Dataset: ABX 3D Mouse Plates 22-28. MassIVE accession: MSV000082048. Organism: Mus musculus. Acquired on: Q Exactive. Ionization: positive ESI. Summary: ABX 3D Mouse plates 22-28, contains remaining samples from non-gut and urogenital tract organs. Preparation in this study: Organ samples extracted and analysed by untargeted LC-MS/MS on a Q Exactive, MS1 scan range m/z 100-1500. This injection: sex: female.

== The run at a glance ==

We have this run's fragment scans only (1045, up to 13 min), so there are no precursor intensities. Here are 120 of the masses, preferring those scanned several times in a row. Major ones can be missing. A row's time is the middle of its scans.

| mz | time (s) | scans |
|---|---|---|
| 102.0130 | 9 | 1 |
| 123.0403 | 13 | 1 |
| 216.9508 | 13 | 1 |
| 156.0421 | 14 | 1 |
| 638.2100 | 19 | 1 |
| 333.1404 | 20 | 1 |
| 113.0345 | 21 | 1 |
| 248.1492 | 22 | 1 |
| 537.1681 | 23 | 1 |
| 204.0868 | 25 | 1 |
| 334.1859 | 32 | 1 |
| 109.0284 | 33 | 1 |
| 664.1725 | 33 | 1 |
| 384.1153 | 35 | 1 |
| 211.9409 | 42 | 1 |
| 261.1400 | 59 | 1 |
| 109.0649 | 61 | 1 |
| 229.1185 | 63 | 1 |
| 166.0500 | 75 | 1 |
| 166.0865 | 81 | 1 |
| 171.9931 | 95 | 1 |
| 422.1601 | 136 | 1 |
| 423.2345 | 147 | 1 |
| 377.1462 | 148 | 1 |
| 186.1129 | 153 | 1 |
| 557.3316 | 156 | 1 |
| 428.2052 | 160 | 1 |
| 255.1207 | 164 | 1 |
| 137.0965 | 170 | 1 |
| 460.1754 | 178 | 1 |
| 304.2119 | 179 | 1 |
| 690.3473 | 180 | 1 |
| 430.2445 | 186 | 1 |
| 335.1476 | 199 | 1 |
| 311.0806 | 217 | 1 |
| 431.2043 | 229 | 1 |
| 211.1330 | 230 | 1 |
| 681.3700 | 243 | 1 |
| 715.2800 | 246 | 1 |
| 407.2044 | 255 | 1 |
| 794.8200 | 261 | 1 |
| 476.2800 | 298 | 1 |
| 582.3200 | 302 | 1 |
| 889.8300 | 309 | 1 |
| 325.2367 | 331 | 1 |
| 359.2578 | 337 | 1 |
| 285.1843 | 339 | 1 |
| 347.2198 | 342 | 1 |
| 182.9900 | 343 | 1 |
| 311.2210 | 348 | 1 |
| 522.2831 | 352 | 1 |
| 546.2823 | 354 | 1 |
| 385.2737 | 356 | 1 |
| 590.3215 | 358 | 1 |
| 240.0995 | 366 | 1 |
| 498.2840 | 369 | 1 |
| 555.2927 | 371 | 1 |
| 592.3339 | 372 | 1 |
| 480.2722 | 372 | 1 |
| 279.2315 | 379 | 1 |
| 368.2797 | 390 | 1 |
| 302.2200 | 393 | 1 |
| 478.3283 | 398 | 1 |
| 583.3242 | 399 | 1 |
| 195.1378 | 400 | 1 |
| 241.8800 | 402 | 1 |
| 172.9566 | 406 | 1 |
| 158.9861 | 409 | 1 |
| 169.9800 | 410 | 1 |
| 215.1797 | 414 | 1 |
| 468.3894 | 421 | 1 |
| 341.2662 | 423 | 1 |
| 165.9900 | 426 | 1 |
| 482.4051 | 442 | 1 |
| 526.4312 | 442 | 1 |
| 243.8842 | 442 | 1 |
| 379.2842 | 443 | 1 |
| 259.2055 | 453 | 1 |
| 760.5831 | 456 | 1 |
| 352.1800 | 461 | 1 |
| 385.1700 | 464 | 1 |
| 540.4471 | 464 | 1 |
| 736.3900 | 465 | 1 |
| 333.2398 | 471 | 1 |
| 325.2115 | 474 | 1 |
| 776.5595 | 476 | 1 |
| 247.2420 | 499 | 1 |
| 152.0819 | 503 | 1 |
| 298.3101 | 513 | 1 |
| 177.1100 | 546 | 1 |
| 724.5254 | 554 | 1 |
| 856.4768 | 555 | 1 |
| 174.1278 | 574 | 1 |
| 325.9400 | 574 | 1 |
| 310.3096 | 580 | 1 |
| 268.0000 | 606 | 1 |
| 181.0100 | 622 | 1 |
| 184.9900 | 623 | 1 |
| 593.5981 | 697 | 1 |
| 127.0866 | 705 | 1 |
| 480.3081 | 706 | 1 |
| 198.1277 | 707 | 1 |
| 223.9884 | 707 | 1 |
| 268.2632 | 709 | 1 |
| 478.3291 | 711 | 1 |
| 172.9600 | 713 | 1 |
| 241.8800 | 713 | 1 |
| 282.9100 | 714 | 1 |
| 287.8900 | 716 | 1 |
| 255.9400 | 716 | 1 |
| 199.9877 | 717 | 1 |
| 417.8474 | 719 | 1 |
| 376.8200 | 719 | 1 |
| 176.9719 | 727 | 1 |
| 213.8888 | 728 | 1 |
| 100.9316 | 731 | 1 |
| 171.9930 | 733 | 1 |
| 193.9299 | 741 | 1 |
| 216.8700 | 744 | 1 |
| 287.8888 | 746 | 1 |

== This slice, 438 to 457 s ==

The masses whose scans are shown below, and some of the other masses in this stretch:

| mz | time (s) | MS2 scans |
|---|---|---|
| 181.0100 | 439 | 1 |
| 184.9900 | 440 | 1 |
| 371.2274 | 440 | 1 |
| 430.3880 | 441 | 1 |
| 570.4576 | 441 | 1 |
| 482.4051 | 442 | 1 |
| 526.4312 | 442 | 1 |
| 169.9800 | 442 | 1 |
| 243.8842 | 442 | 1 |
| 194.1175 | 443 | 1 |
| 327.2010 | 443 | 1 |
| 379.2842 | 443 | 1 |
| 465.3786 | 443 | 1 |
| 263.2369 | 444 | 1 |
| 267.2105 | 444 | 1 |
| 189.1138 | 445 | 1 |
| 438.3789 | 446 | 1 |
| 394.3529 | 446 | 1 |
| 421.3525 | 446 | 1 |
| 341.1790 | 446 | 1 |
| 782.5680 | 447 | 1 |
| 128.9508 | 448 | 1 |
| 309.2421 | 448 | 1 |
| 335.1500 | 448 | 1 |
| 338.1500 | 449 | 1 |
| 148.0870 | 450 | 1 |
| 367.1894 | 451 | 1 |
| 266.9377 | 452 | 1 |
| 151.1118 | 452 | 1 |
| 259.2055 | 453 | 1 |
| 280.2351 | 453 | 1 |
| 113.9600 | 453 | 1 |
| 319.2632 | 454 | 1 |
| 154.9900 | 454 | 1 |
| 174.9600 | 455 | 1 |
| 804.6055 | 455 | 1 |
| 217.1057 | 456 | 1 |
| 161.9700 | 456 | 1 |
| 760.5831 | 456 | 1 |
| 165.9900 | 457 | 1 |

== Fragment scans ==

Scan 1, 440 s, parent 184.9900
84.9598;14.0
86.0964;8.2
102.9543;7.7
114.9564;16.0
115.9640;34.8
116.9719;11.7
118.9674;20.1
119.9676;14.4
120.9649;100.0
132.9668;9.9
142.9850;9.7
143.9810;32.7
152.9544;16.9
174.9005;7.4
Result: Likely inorganic or metal-containing ion. (p = 0.80)

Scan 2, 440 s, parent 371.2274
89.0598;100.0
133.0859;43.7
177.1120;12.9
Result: Peaks explained: 133.0859 C6H13O3+, 89.0598 C4H9O2+. Octaethylene glycol, OCCOCCOCCOCCOCCOCCOCCOCCO or a close isomer (C16H34O9, [M+H]+). (p = 0.93). Likely class: Organooxygen compounds.
Ranked candidates for C16H34O9 [M+H]+:
Octaethylene glycol, OCCOCCOCCOCCOCCOCCOCCOCCO 0.46
other 0.54

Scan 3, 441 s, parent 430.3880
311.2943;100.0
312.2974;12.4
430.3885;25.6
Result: Tentative composition C25H52NO4+. (p = 0.87).
Ranked candidates for C25H52NO4 [M]+:
bis(2-hydroxyethyl)-methyl-(2-octadecanoyloxyethyl)azanium, CCCCCCCCCCCCCCCCCC(=O)OCC[N+](C)(CCO)CCO 0.45
other 0.55

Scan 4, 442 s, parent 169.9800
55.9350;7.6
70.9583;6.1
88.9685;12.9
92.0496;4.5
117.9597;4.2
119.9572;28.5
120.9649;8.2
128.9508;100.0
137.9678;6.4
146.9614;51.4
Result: Likely inorganic or metal-containing ion. (p = 0.80)

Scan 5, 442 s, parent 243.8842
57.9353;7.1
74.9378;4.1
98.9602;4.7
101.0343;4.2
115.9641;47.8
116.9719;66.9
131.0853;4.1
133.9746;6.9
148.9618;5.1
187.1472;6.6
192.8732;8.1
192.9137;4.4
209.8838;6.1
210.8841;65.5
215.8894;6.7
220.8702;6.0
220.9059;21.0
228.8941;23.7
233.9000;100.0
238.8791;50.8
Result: Likely inorganic or metal-containing ion. (p = 0.80)

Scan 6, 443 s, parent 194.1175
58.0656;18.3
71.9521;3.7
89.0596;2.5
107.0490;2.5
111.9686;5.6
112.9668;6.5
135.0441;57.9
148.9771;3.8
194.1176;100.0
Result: Precursor loses C3H9N to 135.0441. [M]+ of C11H16NO2; best candidate, uncertain: (4-carboxyphenyl)methyl-trimethylazanium, C[N+](C)(C)Cc1ccc(C(=O)O)cc1. (p = 0.52).
Ranked candidates for C11H16NO2 [M]+:
(4-carboxyphenyl)methyl-trimethylazanium, C[N+](C)(C)Cc1ccc(C(=O)O)cc1 0.52
other 0.48

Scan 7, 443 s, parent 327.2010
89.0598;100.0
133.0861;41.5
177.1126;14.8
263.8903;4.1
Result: [M+H]+ of C14H30O8; best candidate, uncertain: heptaethylene glycol, OCCOCCOCCOCCOCCOCCOCCO. (p = 0.60). Likely class: Organooxygen compounds.
Ranked candidates for C14H30O8 [M+H]+:
heptaethylene glycol, OCCOCCOCCOCCOCCOCCOCCO 0.60
other 0.40

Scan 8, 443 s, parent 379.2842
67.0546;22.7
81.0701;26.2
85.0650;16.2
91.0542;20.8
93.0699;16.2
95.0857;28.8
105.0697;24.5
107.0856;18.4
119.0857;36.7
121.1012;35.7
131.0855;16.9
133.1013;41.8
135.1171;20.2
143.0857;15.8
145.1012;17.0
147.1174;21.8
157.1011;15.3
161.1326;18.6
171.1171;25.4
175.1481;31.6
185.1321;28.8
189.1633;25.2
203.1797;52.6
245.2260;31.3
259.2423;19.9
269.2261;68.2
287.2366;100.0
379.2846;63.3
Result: Fragments: 287.2366 C20H31O+, 269.2261 C20H29+, 203.1797 C15H23+, 133.1013 C10H13+. Ion C23H39O4+, likely [M+H]+ of C23H38O4; structure open. (p = 0.99) Likely class: Glycerolipids.

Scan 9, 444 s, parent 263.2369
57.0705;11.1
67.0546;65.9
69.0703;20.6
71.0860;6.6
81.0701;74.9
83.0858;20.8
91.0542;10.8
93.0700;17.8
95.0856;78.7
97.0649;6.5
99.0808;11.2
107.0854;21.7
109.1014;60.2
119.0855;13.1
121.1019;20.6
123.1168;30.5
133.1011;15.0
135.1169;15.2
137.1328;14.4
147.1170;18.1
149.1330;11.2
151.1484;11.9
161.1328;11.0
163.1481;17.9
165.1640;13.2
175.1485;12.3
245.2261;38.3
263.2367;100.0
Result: Precursor loses H2O to 245.2261. The ion is C18H31O+. (p = 1.00) Likely class: Fatty Acyls.

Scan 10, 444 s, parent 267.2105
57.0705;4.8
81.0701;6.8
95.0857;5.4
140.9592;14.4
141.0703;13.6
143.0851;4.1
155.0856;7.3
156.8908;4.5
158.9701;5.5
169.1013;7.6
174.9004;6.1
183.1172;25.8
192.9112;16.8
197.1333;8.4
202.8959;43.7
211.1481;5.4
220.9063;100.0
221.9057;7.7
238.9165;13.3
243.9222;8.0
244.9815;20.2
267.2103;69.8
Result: The ion is C20H27+. A better scan would help confirm this. Some main peaks are unassigned, so the spectrum may be mixed.

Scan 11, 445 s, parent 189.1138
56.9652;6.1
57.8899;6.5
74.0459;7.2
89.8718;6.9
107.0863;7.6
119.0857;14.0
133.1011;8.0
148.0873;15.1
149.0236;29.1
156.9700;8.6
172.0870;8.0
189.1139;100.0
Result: Precursor loses NH3 to 172.0870. Tentative composition C10H13N4+.

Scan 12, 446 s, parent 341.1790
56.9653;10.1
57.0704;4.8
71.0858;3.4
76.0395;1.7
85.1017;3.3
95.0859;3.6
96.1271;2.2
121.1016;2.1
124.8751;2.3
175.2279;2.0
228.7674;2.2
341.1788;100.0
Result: By mass alone: 121.1016 C9H13+, 95.0859 C7H11+, 85.1017 C6H13+, 71.0858 C5H11+, 57.0704 C4H9+. Formula: undetermined. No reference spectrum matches.

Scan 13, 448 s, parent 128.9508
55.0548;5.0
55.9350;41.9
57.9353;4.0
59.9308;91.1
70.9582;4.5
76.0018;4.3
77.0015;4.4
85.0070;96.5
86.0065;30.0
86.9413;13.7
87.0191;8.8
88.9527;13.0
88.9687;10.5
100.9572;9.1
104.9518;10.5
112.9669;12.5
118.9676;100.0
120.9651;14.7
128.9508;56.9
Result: Likely inorganic or metal-containing ion. (p = 0.80)

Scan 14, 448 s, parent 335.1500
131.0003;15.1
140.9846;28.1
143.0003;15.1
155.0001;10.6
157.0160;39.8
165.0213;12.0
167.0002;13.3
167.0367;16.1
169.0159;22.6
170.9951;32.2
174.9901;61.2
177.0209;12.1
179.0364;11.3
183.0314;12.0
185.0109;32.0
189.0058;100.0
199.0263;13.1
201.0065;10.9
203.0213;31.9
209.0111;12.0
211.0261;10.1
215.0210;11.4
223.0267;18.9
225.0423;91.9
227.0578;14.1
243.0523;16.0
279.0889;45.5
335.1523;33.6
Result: Likely nickel adduct ion: NiC16H27N3O+. (p = 0.84)

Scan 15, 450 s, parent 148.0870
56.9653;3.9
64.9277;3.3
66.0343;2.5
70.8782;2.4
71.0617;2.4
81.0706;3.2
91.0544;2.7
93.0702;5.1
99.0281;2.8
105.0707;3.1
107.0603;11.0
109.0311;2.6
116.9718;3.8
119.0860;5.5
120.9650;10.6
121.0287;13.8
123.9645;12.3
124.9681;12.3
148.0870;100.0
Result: Assigned ions: 107.0603 C6H7N2+, 93.0702 C7H9+, 91.0544 C7H7+, 81.0706 C6H9+. Tentative composition C8H10N3+.

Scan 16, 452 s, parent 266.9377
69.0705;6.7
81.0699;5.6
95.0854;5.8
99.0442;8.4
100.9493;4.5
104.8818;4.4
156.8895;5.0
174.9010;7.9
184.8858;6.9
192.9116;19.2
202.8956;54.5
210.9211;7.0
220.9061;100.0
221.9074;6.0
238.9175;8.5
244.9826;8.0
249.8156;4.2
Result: Likely inorganic or metal-containing ion. (p = 0.80)

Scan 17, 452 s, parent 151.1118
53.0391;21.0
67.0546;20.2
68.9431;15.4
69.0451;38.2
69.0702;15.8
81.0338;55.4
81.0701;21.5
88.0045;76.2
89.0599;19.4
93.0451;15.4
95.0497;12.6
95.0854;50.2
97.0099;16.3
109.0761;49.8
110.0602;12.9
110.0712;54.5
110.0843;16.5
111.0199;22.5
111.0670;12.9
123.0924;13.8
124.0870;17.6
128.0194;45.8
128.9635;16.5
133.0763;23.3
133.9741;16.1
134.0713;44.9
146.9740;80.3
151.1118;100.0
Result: Precursor loses C4H8 to 95.0497. Fragment formulas: 95.0854 C7H11+, 81.0701 C6H9+, 81.0338 C5H5O+. Tentative composition C10H15O+.

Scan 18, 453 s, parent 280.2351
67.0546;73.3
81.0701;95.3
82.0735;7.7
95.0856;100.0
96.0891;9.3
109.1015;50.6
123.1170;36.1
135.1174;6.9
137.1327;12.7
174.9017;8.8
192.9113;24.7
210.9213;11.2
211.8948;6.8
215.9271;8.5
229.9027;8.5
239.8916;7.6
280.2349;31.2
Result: The ion is C18H31O2+. (p = 0.94) Likely class: Fatty Acyls. What was isolated is the M+1 isotope of that ion.

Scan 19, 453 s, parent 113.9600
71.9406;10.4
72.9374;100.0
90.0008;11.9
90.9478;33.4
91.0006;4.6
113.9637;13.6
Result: Likely inorganic or metal-containing ion. (p = 0.80)

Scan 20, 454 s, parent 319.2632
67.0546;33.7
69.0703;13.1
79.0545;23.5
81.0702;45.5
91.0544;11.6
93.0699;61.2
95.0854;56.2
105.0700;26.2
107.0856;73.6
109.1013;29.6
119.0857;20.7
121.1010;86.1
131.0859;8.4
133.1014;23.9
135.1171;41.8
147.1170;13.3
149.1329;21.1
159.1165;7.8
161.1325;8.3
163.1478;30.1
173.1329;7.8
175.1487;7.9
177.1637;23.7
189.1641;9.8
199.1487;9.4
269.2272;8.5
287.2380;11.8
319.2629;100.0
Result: Precursor loses CH4O to 287.2380. Assigned product ions: 121.1010 C9H13+, 107.0856 C8H11+, 93.0699 C7H9+. Tentatively the lipid FA 20:3;O methyl ester (C21H36O3, [M+H-H2O]+). (p = 0.72)

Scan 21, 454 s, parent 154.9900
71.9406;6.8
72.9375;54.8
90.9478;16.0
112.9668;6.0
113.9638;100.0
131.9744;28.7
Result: Likely inorganic or metal-containing ion. (p = 0.80)

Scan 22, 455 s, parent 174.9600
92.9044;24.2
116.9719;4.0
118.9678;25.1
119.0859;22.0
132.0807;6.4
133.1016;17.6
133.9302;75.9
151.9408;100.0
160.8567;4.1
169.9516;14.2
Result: Likely inorganic or metal-containing ion. (p = 0.80)

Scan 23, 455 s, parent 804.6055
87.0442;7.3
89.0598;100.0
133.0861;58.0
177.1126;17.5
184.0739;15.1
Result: By mass alone: 133.0861 C6H13O3+, 89.0598 C4H9O2+, 87.0442 C4H7O2+. Formula: undetermined. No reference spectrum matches.

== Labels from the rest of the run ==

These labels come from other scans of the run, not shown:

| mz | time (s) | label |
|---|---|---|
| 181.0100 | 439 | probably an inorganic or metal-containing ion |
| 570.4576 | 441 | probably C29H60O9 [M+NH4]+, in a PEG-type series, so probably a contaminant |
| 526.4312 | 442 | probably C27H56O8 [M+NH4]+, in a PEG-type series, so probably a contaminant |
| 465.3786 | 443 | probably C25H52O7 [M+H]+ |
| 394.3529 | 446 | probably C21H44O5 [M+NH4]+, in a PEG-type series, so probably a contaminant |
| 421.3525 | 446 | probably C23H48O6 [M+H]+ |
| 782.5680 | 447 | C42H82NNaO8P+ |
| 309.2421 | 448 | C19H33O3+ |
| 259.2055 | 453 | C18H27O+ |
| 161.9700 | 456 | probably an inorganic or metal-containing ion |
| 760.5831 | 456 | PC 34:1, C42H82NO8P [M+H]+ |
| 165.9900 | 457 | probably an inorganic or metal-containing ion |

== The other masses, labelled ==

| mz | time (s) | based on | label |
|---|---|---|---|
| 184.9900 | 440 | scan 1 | probably an inorganic or metal-containing ion |
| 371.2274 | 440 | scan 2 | Octaethylene glycol or an isomer, C16H34O9 [M+H]+, usually a lab contaminant |
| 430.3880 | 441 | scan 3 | tentatively C25H52NO4+ |
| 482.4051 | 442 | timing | probably [M+NH4]+ of the molecule that gives 465.3786 (C25H52O7) |
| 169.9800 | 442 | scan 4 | probably an inorganic or metal-containing ion |
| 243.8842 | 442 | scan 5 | probably an inorganic or metal-containing ion |
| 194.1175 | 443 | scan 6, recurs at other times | tentatively (4-carboxyphenyl)methyl-trimethylazanium, C11H16NO2 [M]+, usually a lab contaminant (perhaps background, or a peak's tail) |
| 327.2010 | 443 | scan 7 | tentatively heptaethylene glycol, C14H30O8 [M+H]+, usually a lab contaminant |
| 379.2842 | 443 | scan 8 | probably C23H38O4 [M+H]+ |
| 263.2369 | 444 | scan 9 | C18H31O+ |
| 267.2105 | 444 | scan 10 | probably C20H27+ (the spectrum may be mixed) |
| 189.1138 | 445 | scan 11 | tentatively C10H13N4+ |
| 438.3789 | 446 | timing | probably [M+NH4]+ of the molecule that gives 421.3525 (C23H48O6) |
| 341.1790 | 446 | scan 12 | unassigned |
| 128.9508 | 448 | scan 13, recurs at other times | probably an inorganic or metal-containing ion (perhaps background, or a peak's tail) |
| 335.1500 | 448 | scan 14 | probably a nickel adduct ion |
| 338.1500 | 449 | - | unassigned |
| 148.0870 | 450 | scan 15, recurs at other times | tentatively C8H10N3+ (perhaps background, or a peak's tail) |
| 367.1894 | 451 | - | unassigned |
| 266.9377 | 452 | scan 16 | probably an inorganic or metal-containing ion |
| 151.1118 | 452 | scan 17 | tentatively C10H15O+ |
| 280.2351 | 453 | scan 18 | perhaps an isotope peak of C18H31O2+ |
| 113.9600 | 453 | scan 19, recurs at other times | probably an inorganic or metal-containing ion (perhaps background, or a peak's tail) |
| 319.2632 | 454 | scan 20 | tentatively FA 20:3;O methyl ester, C21H36O3 [M+H-H2O]+ |
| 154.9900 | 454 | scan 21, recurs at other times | probably an inorganic or metal-containing ion (perhaps background, or a peak's tail) |
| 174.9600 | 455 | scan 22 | probably an inorganic or metal-containing ion |
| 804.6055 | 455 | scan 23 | unassigned |
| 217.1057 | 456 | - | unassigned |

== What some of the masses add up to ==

- At 443 s, 2 masses probably come from one molecule, C25H52O7: 465.3786 [M+H]+ and 482.4051 [M+NH4]+.
- At 446 s, 2 masses probably come from one molecule, C23H48O6: 421.3525 [M+H]+ and 438.3789 [M+NH4]+.